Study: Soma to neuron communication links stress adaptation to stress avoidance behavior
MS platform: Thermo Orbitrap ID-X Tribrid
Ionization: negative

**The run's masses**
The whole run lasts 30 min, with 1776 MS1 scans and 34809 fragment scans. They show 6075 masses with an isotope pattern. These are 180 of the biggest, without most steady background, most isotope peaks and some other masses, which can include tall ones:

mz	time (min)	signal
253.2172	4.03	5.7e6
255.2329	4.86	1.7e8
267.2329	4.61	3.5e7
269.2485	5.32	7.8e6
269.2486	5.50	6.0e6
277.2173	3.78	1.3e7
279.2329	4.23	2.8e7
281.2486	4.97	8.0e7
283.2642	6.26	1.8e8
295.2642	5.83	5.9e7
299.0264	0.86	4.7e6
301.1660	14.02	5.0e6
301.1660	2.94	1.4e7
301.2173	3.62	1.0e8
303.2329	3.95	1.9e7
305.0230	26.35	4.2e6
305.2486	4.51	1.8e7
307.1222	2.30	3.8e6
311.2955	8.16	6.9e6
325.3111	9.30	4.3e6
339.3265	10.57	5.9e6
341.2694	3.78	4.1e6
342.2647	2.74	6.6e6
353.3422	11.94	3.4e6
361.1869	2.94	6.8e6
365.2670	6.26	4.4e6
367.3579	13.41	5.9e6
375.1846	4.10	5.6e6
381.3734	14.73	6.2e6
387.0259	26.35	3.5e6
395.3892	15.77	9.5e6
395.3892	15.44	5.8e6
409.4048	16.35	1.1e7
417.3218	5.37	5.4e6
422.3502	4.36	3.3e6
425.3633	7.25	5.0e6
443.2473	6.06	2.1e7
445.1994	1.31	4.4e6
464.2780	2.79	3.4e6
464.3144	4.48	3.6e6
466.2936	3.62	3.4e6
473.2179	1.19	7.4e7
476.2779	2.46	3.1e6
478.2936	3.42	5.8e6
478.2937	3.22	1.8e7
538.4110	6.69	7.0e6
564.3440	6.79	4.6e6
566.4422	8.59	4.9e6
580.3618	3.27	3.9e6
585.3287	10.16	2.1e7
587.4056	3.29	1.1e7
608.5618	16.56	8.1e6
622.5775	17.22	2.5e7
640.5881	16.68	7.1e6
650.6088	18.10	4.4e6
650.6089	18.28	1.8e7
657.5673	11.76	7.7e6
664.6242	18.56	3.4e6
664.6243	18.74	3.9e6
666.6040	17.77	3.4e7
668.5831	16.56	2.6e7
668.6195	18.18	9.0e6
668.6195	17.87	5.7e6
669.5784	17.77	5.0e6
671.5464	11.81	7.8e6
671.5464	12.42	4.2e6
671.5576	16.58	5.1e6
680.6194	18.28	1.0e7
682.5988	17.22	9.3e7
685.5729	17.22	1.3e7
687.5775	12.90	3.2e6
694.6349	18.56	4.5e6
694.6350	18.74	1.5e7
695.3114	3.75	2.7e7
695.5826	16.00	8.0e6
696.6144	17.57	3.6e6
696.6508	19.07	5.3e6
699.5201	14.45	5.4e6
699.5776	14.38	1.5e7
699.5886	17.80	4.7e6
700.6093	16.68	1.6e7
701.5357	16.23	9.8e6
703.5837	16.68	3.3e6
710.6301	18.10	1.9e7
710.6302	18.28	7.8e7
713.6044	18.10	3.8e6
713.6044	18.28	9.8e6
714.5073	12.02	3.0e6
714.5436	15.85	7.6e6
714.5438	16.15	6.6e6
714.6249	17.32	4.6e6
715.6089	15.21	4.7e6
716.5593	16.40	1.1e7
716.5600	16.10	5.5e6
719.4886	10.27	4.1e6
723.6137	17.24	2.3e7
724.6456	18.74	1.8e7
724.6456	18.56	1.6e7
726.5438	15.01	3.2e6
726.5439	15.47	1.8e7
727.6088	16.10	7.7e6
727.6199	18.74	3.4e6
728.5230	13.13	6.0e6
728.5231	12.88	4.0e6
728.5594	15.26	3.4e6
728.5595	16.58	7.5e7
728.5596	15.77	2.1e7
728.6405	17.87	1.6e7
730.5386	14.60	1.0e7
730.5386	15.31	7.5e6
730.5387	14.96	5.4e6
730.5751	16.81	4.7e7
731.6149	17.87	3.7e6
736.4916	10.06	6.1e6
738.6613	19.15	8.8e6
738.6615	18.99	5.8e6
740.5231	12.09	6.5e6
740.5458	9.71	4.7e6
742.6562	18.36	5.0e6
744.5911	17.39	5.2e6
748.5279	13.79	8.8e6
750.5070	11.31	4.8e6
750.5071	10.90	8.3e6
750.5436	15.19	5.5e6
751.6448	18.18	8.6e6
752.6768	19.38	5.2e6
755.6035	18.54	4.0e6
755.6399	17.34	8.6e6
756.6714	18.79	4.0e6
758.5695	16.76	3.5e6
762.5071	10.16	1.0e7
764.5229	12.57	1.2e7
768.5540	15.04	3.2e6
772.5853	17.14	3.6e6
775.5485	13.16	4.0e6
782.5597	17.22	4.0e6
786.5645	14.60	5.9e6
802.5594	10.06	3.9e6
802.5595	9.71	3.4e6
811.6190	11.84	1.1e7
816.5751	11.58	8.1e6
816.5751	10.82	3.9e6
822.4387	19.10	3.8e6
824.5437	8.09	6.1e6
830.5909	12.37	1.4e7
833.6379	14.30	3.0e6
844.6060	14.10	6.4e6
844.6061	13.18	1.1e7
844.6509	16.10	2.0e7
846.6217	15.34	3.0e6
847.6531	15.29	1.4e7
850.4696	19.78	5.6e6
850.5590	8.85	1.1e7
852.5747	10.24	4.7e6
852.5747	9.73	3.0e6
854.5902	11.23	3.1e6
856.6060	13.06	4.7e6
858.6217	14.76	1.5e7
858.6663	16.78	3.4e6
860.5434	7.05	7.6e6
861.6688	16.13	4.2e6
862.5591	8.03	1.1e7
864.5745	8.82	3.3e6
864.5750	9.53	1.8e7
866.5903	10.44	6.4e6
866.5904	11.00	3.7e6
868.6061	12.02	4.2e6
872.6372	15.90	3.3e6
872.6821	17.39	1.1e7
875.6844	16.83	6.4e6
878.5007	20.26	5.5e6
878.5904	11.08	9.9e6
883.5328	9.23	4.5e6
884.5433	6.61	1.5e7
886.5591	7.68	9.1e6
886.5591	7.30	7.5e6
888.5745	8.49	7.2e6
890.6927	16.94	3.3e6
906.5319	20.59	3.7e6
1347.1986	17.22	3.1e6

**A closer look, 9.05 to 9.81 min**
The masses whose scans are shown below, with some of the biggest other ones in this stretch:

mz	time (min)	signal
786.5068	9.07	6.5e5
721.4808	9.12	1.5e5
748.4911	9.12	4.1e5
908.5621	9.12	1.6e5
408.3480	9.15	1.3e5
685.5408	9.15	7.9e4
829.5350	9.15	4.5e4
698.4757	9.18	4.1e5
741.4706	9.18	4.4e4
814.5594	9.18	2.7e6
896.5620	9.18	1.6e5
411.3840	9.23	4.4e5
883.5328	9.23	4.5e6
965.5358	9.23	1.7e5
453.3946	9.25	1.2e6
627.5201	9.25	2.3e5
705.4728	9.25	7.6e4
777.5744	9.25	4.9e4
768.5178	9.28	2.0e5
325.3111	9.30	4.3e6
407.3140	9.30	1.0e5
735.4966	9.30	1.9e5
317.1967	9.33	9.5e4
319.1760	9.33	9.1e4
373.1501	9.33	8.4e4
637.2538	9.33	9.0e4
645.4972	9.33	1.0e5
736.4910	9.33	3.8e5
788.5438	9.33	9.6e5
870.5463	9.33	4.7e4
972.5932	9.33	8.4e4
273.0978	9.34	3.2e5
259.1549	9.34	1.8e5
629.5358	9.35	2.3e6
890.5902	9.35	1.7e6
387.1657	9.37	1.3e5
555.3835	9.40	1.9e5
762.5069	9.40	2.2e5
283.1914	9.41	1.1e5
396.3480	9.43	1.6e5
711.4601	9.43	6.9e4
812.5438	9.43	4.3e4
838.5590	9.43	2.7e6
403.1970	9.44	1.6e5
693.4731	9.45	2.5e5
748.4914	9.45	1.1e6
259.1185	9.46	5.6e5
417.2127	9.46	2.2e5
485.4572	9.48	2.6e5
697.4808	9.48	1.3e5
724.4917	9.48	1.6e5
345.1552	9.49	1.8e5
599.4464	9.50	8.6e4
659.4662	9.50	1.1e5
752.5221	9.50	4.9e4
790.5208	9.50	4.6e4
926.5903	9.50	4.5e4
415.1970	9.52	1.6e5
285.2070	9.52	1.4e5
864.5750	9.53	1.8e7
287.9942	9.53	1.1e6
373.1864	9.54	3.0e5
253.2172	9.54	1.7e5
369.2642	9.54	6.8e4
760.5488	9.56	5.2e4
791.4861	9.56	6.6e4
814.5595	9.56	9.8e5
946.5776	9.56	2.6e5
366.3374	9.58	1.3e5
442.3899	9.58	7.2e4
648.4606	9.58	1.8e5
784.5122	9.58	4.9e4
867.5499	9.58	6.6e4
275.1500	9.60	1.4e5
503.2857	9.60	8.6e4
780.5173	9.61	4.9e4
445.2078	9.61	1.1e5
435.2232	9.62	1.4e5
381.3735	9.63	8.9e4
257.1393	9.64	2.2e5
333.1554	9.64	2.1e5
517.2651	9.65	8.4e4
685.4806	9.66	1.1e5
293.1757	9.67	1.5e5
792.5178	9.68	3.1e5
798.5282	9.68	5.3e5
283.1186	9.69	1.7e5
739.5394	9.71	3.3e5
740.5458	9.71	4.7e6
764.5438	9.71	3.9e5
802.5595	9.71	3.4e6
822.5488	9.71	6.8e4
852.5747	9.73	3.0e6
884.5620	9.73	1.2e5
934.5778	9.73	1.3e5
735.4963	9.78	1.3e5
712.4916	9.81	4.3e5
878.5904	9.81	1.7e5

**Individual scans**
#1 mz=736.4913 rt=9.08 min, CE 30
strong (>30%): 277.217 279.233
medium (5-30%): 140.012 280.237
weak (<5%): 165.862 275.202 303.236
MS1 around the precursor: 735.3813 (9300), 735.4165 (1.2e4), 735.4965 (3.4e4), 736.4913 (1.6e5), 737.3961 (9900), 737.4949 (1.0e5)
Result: PE 18:2_18:3, C41H72NO8P, [M-H]-; phosphatidylethanolamine by its class-specific fragments. Double-bond positions are not determined.
Peak formulas, by exact mass:
140.012 C2H7NO4P-
275.202 C18H27O2-
277.217 C18H29O2-
279.233 C18H31O2-

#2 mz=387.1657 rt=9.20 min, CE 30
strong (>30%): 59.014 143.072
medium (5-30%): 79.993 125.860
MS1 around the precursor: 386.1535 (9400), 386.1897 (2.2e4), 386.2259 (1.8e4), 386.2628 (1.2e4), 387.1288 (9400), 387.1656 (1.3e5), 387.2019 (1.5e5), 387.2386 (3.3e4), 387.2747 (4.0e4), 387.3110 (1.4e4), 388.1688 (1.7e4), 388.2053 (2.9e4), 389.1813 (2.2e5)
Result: Tentative composition C18H27O9-. Confidence 0.59. The spectrum may be mixed.
Peak formulas, by exact mass:
59.014 C2H3O2-
143.072 C7H11O3-

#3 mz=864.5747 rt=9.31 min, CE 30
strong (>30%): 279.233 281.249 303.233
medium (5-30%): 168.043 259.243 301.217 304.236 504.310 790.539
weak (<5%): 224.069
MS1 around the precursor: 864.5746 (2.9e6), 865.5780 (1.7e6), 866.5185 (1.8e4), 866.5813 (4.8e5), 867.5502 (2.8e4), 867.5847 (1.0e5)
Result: Fragments are those of a phosphatidylcholine. Mass fits PC 18:2_20:4, C46H80NO8P, as [M+CH3COO]-.
Peak formulas, by exact mass:
168.043 C4H11NO4P-
224.069 C7H15NO5P-
259.243 C19H31-
279.233 C18H31O2-
281.249 C18H33O2-
301.217 C20H29O2-
303.233 C20H31O2-
504.310 C25H47NO7P-
790.539 C45H77NO8P- (loss of C3H6O2)

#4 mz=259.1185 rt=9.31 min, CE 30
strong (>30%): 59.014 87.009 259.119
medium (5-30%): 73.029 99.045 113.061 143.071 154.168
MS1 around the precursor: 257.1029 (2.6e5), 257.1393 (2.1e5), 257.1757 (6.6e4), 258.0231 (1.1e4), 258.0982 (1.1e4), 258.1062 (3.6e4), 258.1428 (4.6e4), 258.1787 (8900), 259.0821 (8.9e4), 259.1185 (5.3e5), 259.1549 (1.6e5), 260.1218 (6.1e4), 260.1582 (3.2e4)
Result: Composition C12H19O6-; not identified further. Confidence 1.00.
Peak formulas, by exact mass:
59.014 C2H3O2-
73.029 C3H5O2-
87.009 C3H3O3-
99.045 C5H7O2-
113.061 C6H9O2-
143.071 C7H11O3-
259.119 C12H19O6- (precursor)

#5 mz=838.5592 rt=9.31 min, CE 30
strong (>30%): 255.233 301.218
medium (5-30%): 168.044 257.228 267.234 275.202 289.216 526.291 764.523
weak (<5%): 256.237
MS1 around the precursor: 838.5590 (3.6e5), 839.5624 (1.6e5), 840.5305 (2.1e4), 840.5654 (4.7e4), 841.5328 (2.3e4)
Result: Level 3: PC 16:0_20:5 | C44H78NO8P | [M+CH3COO]-. Chain lengths come from the fragments; sn-positions and double-bond positions are open.
Peak formulas, by exact mass:
168.044 C4H11NO4P-
255.233 C16H31O2-
257.228 C19H29-
267.234 C17H31O2-
275.202 C18H27O2-
289.216 C19H29O2-
301.218 C20H29O2-
764.523 C43H75NO8P- (loss of C3H6O2)

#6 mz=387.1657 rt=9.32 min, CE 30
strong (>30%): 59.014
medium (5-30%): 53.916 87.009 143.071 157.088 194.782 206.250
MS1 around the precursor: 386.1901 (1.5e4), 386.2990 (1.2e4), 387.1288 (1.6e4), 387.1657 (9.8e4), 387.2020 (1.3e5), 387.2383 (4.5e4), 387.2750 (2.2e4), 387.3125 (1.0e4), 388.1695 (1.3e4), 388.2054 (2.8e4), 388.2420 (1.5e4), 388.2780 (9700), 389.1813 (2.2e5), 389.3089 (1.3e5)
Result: Composition C18H27O9-; not identified further. Confidence 0.99.
Peak formulas, by exact mass:
59.014 C2H3O2-
87.009 C3H3O3-
143.071 C7H11O3-
157.088 C8H13O3-

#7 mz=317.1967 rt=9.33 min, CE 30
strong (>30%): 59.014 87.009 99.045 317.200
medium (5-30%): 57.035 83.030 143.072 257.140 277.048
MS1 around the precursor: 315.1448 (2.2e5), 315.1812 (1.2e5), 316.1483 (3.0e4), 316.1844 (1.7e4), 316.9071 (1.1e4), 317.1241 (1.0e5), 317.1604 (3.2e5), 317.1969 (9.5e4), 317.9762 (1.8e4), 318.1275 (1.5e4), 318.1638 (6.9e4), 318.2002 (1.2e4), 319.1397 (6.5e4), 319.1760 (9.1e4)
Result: Composition C16H29O6-; not identified further. Confidence 0.98.
Peak formulas, by exact mass:
57.035 C3H5O-
59.014 C2H3O2-
87.009 C3H3O3-
99.045 C5H7O2-
143.072 C7H11O3-
257.140 C13H21O5- (loss of C3H8O)
317.200 C16H29O6- (precursor)

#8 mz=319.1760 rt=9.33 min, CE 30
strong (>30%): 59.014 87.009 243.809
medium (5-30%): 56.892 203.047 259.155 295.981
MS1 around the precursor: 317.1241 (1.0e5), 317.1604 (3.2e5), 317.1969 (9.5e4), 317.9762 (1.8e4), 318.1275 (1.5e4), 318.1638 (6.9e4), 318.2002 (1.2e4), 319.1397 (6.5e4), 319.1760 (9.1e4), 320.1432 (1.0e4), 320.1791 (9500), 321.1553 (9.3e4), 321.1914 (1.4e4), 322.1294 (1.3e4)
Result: Composition C15H27O7-; not identified further. Confidence 0.98.
Peak formulas, by exact mass:
59.014 C2H3O2-
87.009 C3H3O3-
259.155 C13H23O5- (loss of C2H4O2)

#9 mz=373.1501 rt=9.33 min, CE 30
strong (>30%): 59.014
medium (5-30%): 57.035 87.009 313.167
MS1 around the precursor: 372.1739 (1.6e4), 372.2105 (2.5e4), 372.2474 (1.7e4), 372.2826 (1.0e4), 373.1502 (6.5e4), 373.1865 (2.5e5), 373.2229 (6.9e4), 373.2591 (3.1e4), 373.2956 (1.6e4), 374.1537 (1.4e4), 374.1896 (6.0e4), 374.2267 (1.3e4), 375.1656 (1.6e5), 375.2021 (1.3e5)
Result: Composition C17H25O9-; not identified further. Confidence 0.94.
Peak formulas, by exact mass:
57.035 C3H5O-
59.014 C2H3O2-
87.009 C3H3O3-

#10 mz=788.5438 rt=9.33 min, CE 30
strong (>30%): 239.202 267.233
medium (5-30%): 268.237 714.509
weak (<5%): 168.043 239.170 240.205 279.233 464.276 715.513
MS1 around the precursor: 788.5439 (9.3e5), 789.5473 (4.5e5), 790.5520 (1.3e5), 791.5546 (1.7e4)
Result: Level 3: PC 15:1_17:1 | C40H76NO8P | [M+CH3COO]-. Chain lengths come from the fragments; sn-positions and double-bond positions are open.
Peak formulas, by exact mass:
239.202 C15H27O2-
267.233 C17H31O2-
714.509 C39H73NO8P- (loss of C3H6O2)

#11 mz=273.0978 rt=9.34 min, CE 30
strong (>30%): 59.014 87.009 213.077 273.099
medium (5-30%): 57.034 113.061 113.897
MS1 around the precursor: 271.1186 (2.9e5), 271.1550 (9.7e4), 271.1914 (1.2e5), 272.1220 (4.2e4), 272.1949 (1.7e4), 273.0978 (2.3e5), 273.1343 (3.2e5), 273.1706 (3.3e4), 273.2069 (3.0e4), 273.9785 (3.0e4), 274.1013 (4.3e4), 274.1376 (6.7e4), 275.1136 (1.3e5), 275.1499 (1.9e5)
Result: Composition C12H17O7-; not identified further. Confidence 0.99.
Peak formulas, by exact mass:
57.034 C3H5O-
59.014 C2H3O2-
87.009 C3H3O3-
113.061 C6H9O2-
213.077 C10H13O5- (loss of C2H4O2)
273.099 C12H17O7- (precursor)

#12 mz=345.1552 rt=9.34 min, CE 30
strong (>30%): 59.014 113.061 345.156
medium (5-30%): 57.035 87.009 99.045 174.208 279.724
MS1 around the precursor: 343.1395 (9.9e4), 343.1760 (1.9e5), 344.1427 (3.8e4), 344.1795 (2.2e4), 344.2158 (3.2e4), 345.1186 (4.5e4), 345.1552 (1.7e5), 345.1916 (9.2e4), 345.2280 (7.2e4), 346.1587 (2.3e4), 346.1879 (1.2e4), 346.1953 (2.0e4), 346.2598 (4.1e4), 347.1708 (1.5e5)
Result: Composition C16H25O8-; not identified further. Confidence 0.97.
Peak formulas, by exact mass:
57.035 C3H5O-
59.014 C2H3O2-
87.009 C3H3O3-
99.045 C5H7O2-
113.061 C6H9O2-
345.156 C16H25O8- (precursor)

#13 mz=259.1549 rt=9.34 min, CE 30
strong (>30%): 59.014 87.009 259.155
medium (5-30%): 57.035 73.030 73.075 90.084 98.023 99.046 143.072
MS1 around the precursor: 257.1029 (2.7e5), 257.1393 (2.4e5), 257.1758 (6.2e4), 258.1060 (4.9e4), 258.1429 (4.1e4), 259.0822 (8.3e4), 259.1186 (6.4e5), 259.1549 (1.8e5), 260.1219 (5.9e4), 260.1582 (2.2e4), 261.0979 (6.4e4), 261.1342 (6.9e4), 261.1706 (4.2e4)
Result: Composition C13H23O5-; not identified further. Confidence 1.00.
Peak formulas, by exact mass:
57.035 C3H5O-
59.014 C2H3O2-
73.030 C3H5O2-
87.009 C3H3O3-
99.046 C5H7O2-
143.072 C7H11O3-
259.155 C13H23O5- (precursor)

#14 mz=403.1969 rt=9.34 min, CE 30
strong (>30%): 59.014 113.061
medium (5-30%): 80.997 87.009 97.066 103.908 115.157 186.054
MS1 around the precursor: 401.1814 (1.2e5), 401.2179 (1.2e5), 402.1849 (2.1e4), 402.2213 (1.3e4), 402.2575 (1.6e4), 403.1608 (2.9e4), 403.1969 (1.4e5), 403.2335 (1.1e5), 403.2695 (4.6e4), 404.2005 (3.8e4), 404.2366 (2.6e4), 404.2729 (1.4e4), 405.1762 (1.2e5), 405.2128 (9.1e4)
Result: Composition C19H31O9-; not identified further. Confidence 0.98.
Peak formulas, by exact mass:
59.014 C2H3O2-
87.009 C3H3O3-
97.066 C6H9O-
113.061 C6H9O2-
186.054 C8H10O5-•

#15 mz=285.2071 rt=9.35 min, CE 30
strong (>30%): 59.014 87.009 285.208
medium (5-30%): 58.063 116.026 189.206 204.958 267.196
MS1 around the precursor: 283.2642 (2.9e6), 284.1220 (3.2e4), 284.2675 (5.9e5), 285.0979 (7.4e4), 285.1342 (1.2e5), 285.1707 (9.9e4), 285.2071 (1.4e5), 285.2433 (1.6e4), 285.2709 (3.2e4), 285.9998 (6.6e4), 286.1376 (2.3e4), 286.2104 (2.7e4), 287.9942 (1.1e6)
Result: Composition C16H29O4-; not identified further. Confidence 1.00.
Peak formulas, by exact mass:
59.014 C2H3O2-
87.009 C3H3O3-
267.196 C16H27O3- (loss of H2O)
285.208 C16H29O4- (precursor)

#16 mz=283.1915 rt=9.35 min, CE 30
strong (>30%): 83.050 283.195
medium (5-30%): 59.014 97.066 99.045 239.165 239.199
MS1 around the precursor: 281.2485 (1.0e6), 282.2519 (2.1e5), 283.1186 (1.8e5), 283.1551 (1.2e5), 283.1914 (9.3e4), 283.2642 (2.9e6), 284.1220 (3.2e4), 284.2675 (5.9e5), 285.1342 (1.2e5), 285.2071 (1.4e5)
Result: Composition C16H27O4-; not identified further. Confidence 0.94.
Peak formulas, by exact mass:
59.014 C2H3O2-
83.050 C5H7O-
97.066 C6H9O-
99.045 C5H7O2-
239.165 C14H23O3- (loss of C2H4O)
283.195 C16H27O4- (precursor)

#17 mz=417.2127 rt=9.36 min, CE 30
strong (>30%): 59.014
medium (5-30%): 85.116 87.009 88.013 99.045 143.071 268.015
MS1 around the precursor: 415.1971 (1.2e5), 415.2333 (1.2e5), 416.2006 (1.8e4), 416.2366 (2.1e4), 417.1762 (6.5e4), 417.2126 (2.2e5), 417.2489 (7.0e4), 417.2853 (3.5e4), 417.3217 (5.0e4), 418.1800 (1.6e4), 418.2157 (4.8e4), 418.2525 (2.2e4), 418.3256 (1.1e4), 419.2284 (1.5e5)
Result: Composition C20H33O9-; not identified further. Confidence 0.97.
Peak formulas, by exact mass:
59.014 C2H3O2-
87.009 C3H3O3-
99.045 C5H7O2-
143.071 C7H11O3-

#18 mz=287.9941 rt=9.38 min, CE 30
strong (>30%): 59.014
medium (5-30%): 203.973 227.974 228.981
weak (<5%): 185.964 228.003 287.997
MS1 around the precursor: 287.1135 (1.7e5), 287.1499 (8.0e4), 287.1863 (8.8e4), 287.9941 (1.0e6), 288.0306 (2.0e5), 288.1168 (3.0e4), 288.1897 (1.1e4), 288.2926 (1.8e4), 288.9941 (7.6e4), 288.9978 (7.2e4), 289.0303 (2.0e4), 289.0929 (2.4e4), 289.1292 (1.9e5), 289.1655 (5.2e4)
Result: Level 4: C6H11NO8PS-.
Peak formulas, by exact mass:
59.014 C2H3O2-
185.964 C2H5NO5PS-
203.973 C2H7NO6PS- (loss of C4H4O2)
227.974 C4H7NO6PS- (loss of C2H4O2)
287.997 C6H11NO8PS- (precursor)

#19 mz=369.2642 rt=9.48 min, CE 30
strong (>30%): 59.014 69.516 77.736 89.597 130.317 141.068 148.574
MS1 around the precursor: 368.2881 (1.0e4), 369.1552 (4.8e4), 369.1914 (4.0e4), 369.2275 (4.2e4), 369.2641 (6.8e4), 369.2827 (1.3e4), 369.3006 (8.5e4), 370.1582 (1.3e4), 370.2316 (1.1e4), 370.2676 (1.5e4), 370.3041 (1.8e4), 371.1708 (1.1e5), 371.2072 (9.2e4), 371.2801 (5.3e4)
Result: Composition C21H37O5-; not identified further. A better scan would help confirm this. The spectrum may be mixed.

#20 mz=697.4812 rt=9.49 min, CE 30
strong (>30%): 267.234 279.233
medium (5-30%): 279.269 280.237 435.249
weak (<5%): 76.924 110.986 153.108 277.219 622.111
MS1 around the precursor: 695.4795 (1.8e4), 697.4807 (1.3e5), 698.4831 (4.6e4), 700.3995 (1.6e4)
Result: Likely formula C39H71O8P ([M-H]-, ion C39H70O8P-). Confidence 0.98.
Chance of each structure for C39H71O8P [M-H]-:
CCCCCC=CCC=CCCCCCCCC(=O)OC(COC(=O)CCCCCCCC=CCCCCCCC)COP(=O)(O)OC: 0.44
CCC=CCC=CCC=CCCCCCCCCCC(=O)OC(COC(=O)CCCCCCCCCCCCCC)COP(=O)(O)OC: 0.07
CCCCC=CCC=CCCCCCCCC(=O)OC(COC(=O)CCCCCCCC=CCCCCCCCC)COP(=O)(O)OC: 0.04
other: 0.45
Peak formulas, by exact mass:
110.986 CH4O4P-
267.234 C17H31O2-
279.233 C18H31O2-
279.269 C19H35O-

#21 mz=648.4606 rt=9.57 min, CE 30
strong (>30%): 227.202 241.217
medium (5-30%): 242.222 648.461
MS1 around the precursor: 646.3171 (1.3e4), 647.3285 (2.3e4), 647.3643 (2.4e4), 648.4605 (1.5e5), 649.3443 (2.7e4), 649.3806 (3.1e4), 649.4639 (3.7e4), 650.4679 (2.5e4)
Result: Likely formula C34H68NO8P ([M-H]-, ion C34H67NO8P-). Confidence 0.99. Class: Glycerophospholipids.
Peak formulas, by exact mass:
227.202 C14H27O2-
241.217 C15H29O2-
648.461 C34H67NO8P- (precursor)

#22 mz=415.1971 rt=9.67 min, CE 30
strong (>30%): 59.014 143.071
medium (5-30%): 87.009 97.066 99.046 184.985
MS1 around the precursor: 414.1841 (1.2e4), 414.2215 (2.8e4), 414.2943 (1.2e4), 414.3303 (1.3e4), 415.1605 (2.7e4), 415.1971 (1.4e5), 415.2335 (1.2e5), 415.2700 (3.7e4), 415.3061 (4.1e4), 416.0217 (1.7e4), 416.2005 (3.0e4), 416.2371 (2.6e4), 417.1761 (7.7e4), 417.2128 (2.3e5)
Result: Tentative composition C20H31O9-. Confidence 0.71. The spectrum may be mixed.
Peak formulas, by exact mass:
59.014 C2H3O2-
87.009 C3H3O3-
97.066 C6H9O-
99.046 C5H7O2-
143.071 C7H11O3-

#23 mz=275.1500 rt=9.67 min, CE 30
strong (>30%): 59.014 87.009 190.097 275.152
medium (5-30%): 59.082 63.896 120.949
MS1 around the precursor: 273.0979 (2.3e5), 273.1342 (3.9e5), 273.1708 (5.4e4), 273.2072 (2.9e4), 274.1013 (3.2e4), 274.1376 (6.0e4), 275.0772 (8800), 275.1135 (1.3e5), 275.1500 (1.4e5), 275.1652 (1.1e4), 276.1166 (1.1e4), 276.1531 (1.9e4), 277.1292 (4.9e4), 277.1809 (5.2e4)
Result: Tentative composition C13H23O6-. Confidence 0.60. The spectrum may be mixed.
Peak formulas, by exact mass:
59.014 C2H3O2-
87.009 C3H3O3-
275.152 C13H23O6- (precursor)

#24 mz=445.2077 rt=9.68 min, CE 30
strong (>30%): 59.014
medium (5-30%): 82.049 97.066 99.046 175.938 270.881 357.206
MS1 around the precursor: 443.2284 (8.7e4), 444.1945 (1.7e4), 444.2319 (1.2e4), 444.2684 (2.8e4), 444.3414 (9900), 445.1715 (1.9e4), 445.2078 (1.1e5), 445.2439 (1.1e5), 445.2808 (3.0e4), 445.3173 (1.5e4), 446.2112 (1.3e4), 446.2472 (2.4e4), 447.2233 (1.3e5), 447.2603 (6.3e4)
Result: Tentative composition C21H33O10-. A better scan would help confirm this. Confidence 0.89. The spectrum may be mixed.
Peak formulas, by exact mass:
59.014 C2H3O2-
97.066 C6H9O-
99.046 C5H7O2-

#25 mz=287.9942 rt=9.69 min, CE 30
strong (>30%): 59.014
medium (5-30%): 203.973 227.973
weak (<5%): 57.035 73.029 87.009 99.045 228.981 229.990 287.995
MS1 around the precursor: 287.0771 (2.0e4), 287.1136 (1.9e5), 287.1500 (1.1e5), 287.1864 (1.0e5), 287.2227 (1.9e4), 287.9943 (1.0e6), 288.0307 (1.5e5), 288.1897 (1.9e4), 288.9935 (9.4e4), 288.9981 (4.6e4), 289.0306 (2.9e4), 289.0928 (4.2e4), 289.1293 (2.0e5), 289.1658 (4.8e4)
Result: Mass differences fit C2H4O2 to 227.973. Ranked ion formulas (unconfirmed): C8H8N3O5P2-, score 0.62; C6H11NO8PS-, score 0.27. The first would be C8H9N3O5P2 as [M-H]-. Assuming C8H8N3O5P2-: peaks explained: 227.973 C6H4N3O3P2-, 203.973 C4H4N3O3P2-, 59.014 C2H3O2-.

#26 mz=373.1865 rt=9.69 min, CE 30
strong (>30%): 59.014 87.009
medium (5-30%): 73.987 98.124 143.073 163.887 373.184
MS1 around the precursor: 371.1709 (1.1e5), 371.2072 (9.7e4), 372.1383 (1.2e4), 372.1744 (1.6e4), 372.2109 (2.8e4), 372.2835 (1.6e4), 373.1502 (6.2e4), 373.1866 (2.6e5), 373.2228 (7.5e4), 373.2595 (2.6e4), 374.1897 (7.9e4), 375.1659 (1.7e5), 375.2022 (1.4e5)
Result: Composition C18H29O8-; not identified further. A better scan would help confirm this. Confidence 0.96.
Peak formulas, by exact mass:
59.014 C2H3O2-
87.009 C3H3O3-
373.184 C18H29O8- (precursor)

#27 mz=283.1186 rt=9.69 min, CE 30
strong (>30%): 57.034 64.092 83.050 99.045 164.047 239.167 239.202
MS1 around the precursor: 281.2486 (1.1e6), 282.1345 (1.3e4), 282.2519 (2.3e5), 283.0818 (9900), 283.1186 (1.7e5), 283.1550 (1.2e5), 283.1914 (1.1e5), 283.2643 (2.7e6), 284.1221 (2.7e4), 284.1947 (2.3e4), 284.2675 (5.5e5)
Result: Tentative composition C14H19O6-. A better scan would help confirm this. The spectrum may be mixed.

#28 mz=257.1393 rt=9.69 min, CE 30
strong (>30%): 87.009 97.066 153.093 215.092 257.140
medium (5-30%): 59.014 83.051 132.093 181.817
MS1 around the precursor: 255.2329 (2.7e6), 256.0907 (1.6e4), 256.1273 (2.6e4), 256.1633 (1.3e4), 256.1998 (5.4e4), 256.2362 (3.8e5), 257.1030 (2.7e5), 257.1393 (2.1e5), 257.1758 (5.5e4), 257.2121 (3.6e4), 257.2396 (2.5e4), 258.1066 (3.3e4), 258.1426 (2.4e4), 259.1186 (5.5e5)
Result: Tentative composition C13H21O5-. Confidence 0.82. The spectrum may be mixed.
Chance of each structure for C13H22O5 [M-H]-:
3,7-dihydroxy-4,8-dimethyl-5-oxoundec-10-enoic acid, C=CCC(C)C(O)CC(=O)C(C)C(O)CC(=O)O: 0.08
9-acetyloxy-2,4-dimethyl-5-oxononanoic acid, CC(=O)OCCCCC(=O)C(C)CC(C)C(=O)O: 0.04
other: 0.88
Peak formulas, by exact mass:
59.014 C2H3O2-
83.051 C5H7O-
87.009 C3H3O3-
97.066 C6H9O-
153.093 C9H13O2-
215.092 C10H15O5- (loss of C3H6)
257.140 C13H21O5- (precursor)

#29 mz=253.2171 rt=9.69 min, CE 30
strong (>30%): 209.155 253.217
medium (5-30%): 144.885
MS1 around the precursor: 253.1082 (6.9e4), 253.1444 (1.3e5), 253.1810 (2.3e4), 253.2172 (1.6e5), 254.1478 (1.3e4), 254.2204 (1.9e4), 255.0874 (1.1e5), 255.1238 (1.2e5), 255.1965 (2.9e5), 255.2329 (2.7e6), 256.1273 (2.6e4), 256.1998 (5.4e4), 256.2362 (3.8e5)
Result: Likely formula C16H30O2 ([M-H]-, ion C16H29O2-). A better scan would help confirm this. Confidence 0.75. The spectrum may be mixed.
Peak formulas, by exact mass:
209.155 C13H21O2- (loss of C3H8)
253.217 C16H29O2- (precursor)

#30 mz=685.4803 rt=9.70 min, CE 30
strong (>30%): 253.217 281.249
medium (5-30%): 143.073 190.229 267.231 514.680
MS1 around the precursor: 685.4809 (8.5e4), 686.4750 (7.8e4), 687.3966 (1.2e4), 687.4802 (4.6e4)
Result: Likely formula C38H71O8P ([M-H]-, ion C38H70O8P-). Confidence 0.75.
Chance of each structure for C38H71O8P [M-H]-:
CCCCC=CCCCCCCCCCC(=O)OC(COC(=O)CCCCCCCCCC=CCCCCCC)COP(=O)(O)OC: 0.22
CCCCCCC=CCCCCCCCC(=O)OCC(COP(=O)(O)OC)OC(=O)CCCCCCCC=CCCCCCCCC: 0.11
CCCCCCC=CCCCCCCCC(=O)OCC(COP(=O)(O)OCC)OC(=O)CCCCCCCC=CCCCCCCC: 0.04
other: 0.63
Peak formulas, by exact mass:
253.217 C16H29O2-
281.249 C18H33O2-

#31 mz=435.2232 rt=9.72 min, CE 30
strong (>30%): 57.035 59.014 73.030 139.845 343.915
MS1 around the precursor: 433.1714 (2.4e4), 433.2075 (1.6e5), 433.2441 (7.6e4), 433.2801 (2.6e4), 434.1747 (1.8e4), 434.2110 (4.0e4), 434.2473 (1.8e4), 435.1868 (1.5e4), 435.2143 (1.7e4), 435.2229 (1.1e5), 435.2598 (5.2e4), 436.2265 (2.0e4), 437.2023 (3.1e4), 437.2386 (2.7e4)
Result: Composition C20H35O10-; not identified further. Confidence 0.97.
Peak formulas, by exact mass:
57.035 C3H5O-
59.014 C2H3O2-
73.030 C3H5O2-

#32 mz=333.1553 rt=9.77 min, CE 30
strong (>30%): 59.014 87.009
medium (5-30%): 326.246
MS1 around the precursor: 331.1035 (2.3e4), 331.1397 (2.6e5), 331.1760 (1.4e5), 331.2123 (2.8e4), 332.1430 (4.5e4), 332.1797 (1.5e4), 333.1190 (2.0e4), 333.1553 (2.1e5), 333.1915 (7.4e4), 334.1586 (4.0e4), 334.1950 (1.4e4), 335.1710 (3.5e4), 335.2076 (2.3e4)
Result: Tentative composition C15H25O8-. Confidence 0.69.
Peak formulas, by exact mass:
59.014 C2H3O2-
87.009 C3H3O3-

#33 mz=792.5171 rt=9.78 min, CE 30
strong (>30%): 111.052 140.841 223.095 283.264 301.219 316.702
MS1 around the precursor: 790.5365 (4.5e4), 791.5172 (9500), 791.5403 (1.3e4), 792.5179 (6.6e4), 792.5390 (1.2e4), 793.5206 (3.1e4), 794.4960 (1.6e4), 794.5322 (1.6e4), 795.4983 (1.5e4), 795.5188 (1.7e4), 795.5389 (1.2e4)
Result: Tentative composition C44H75NO9P-. A better scan would help confirm this.

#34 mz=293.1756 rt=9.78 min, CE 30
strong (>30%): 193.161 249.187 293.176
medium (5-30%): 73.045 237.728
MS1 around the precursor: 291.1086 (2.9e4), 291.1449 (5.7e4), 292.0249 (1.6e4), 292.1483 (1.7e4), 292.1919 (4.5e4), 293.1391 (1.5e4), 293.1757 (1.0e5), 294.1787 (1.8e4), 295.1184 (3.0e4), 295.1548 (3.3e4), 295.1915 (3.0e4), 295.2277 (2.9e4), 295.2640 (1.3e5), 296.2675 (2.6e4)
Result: Likely formula C17H26O4 ([M-H]-, ion C17H25O4-). Confidence 0.74.
Peak formulas, by exact mass:
193.161 C13H21O-
249.187 C16H25O2- (loss of CO2)
293.176 C17H25O4- (precursor)

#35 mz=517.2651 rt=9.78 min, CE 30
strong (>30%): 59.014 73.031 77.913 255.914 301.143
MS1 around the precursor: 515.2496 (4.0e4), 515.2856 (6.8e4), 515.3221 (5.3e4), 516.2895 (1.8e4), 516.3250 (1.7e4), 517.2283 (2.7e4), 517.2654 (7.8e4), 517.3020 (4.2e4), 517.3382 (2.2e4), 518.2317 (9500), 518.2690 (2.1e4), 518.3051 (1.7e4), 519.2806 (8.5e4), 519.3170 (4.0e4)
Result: Tentative composition C25H41O11-. Another ion of the same compound would help confirm this. The spectrum may be mixed.

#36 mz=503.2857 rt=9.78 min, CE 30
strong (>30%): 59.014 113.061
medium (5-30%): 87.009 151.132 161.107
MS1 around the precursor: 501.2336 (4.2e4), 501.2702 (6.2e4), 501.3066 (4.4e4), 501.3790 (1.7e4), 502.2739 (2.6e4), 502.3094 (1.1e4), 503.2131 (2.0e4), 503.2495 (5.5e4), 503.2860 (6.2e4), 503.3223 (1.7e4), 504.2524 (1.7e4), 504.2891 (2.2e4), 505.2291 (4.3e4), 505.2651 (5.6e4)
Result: Tentative composition C25H43O10-. Another ion of the same compound would help confirm this. Confidence 0.89. The spectrum may be mixed.
Peak formulas, by exact mass:
59.014 C2H3O2-
87.009 C3H3O3-
113.061 C6H9O2-

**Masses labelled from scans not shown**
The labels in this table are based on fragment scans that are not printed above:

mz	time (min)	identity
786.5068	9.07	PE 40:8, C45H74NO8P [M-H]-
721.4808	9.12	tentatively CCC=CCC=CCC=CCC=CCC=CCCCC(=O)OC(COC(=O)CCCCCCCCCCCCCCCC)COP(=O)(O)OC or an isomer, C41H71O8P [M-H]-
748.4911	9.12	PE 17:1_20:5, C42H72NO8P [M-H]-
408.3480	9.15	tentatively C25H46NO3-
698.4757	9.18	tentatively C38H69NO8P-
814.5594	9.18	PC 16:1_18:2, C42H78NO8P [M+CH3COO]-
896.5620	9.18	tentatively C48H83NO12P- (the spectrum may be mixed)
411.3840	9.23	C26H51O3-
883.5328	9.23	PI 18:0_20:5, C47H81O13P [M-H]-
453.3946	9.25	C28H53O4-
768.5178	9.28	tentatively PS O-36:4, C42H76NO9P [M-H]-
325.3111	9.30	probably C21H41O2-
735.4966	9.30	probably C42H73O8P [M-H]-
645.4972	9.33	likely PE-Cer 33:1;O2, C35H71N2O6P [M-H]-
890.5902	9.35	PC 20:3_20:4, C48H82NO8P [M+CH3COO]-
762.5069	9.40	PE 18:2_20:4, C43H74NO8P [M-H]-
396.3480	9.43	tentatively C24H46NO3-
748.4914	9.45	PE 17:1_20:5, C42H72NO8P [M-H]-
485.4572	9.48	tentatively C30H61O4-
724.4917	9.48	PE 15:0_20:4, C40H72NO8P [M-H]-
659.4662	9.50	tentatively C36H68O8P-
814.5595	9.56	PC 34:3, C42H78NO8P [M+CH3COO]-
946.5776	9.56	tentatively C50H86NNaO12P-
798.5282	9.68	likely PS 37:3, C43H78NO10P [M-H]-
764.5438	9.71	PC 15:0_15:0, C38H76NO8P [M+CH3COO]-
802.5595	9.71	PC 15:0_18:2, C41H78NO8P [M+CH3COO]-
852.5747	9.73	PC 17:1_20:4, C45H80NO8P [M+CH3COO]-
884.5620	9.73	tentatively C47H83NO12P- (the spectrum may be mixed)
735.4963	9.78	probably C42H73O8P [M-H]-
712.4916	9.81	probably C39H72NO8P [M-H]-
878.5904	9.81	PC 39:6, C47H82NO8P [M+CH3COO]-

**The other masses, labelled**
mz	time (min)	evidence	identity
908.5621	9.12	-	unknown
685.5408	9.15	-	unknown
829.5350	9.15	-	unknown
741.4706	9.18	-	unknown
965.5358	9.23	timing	probably [M-H+CH3COONa]- of the molecule that gives 883.5328 (PI 18:0_20:5)
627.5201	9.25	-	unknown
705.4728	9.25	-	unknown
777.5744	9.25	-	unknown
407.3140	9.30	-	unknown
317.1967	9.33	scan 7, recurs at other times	C16H29O6- (perhaps background, or a peak's tail)
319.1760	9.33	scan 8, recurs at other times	C15H27O7- (perhaps background, or a peak's tail)
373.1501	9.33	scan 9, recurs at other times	C17H25O9- (perhaps background, or a peak's tail)
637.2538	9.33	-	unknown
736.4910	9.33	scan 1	PE 18:2_18:3, C41H72NO8P [M-H]-
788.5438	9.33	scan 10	PC 15:1_17:1, C40H76NO8P [M+CH3COO]-
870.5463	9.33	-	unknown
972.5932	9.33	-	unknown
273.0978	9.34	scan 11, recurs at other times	C12H17O7- (perhaps background, or a peak's tail)
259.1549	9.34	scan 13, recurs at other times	C13H23O5- (perhaps background, or a peak's tail)
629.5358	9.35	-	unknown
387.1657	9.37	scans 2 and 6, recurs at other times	tentatively C18H27O9- (the spectrum may be mixed) (perhaps background, or a peak's tail)
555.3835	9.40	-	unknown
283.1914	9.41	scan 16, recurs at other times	C16H27O4- (perhaps background, or a peak's tail)
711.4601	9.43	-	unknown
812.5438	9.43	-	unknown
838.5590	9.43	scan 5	PC 16:0_20:5, C44H78NO8P [M+CH3COO]-
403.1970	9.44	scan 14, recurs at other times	C19H31O9- (perhaps background, or a peak's tail)
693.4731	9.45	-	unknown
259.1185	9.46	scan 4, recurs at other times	C12H19O6- (perhaps background, or a peak's tail)
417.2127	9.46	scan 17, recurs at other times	C20H33O9- (perhaps background, or a peak's tail)
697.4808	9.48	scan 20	probably C39H71O8P [M-H]-
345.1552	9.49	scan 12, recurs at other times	C16H25O8- (perhaps background, or a peak's tail)
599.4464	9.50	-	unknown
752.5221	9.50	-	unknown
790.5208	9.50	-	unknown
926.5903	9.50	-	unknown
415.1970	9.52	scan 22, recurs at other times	tentatively C20H31O9- (the spectrum may be mixed) (perhaps background, or a peak's tail)
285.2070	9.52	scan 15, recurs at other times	C16H29O4- (perhaps background, or a peak's tail)
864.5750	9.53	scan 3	PC 18:2_20:4, C46H80NO8P [M+CH3COO]-
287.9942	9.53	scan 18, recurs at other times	C6H11NO8PS- (perhaps background, or a peak's tail)
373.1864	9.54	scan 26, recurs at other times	probably C18H29O8- (perhaps background, or a peak's tail)
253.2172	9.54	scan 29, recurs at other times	probably C16H30O2 [M-H]- (the spectrum may be mixed) (perhaps background, or a peak's tail)
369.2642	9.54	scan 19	probably C21H37O5- (the spectrum may be mixed)
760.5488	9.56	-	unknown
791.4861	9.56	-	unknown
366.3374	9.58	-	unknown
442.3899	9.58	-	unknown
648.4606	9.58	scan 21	probably C34H68NO8P [M-H]-
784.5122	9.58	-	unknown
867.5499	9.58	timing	probably [M+NO3]- of the molecule that gives 864.5750 (PC 18:2_20:4)
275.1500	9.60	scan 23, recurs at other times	tentatively C13H23O6- (the spectrum may be mixed) (perhaps background, or a peak's tail)
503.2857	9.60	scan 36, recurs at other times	tentatively C25H43O10- (the spectrum may be mixed) (perhaps background, or a peak's tail)
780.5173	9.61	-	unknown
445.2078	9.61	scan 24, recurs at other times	tentatively C21H33O10- (the spectrum may be mixed) (perhaps background, or a peak's tail)
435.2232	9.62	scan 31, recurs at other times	C20H35O10- (perhaps background, or a peak's tail)
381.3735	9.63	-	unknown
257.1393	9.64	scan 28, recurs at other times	tentatively C13H21O5- (the spectrum may be mixed) (perhaps background, or a peak's tail)
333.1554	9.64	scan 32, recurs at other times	tentatively C15H25O8- (perhaps background, or a peak's tail)
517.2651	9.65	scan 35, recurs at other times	tentatively C25H41O11- (the spectrum may be mixed) (perhaps background, or a peak's tail)
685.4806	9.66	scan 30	probably C38H71O8P [M-H]-
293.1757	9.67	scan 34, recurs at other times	probably C17H26O4 [M-H]- (perhaps background, or a peak's tail)
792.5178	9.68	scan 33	tentatively C44H75NO9P-
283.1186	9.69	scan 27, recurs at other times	tentatively C14H19O6- (the spectrum may be mixed) (perhaps background, or a peak's tail)
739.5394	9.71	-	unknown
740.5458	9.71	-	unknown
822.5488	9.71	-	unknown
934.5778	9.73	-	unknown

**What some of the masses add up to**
- At 9.23 min, 2 masses probably come from one molecule, PI 18:0_20:5 (C47H81O13P): 883.5328 [M-H]- and 965.5358 [M-H+CH3COONa]-.
- At 9.53 min, 2 masses probably come from one molecule, PC 18:2_20:4 (C46H80NO8P): 864.5750 [M+CH3COO]- and 867.5499 [M+NO3]-.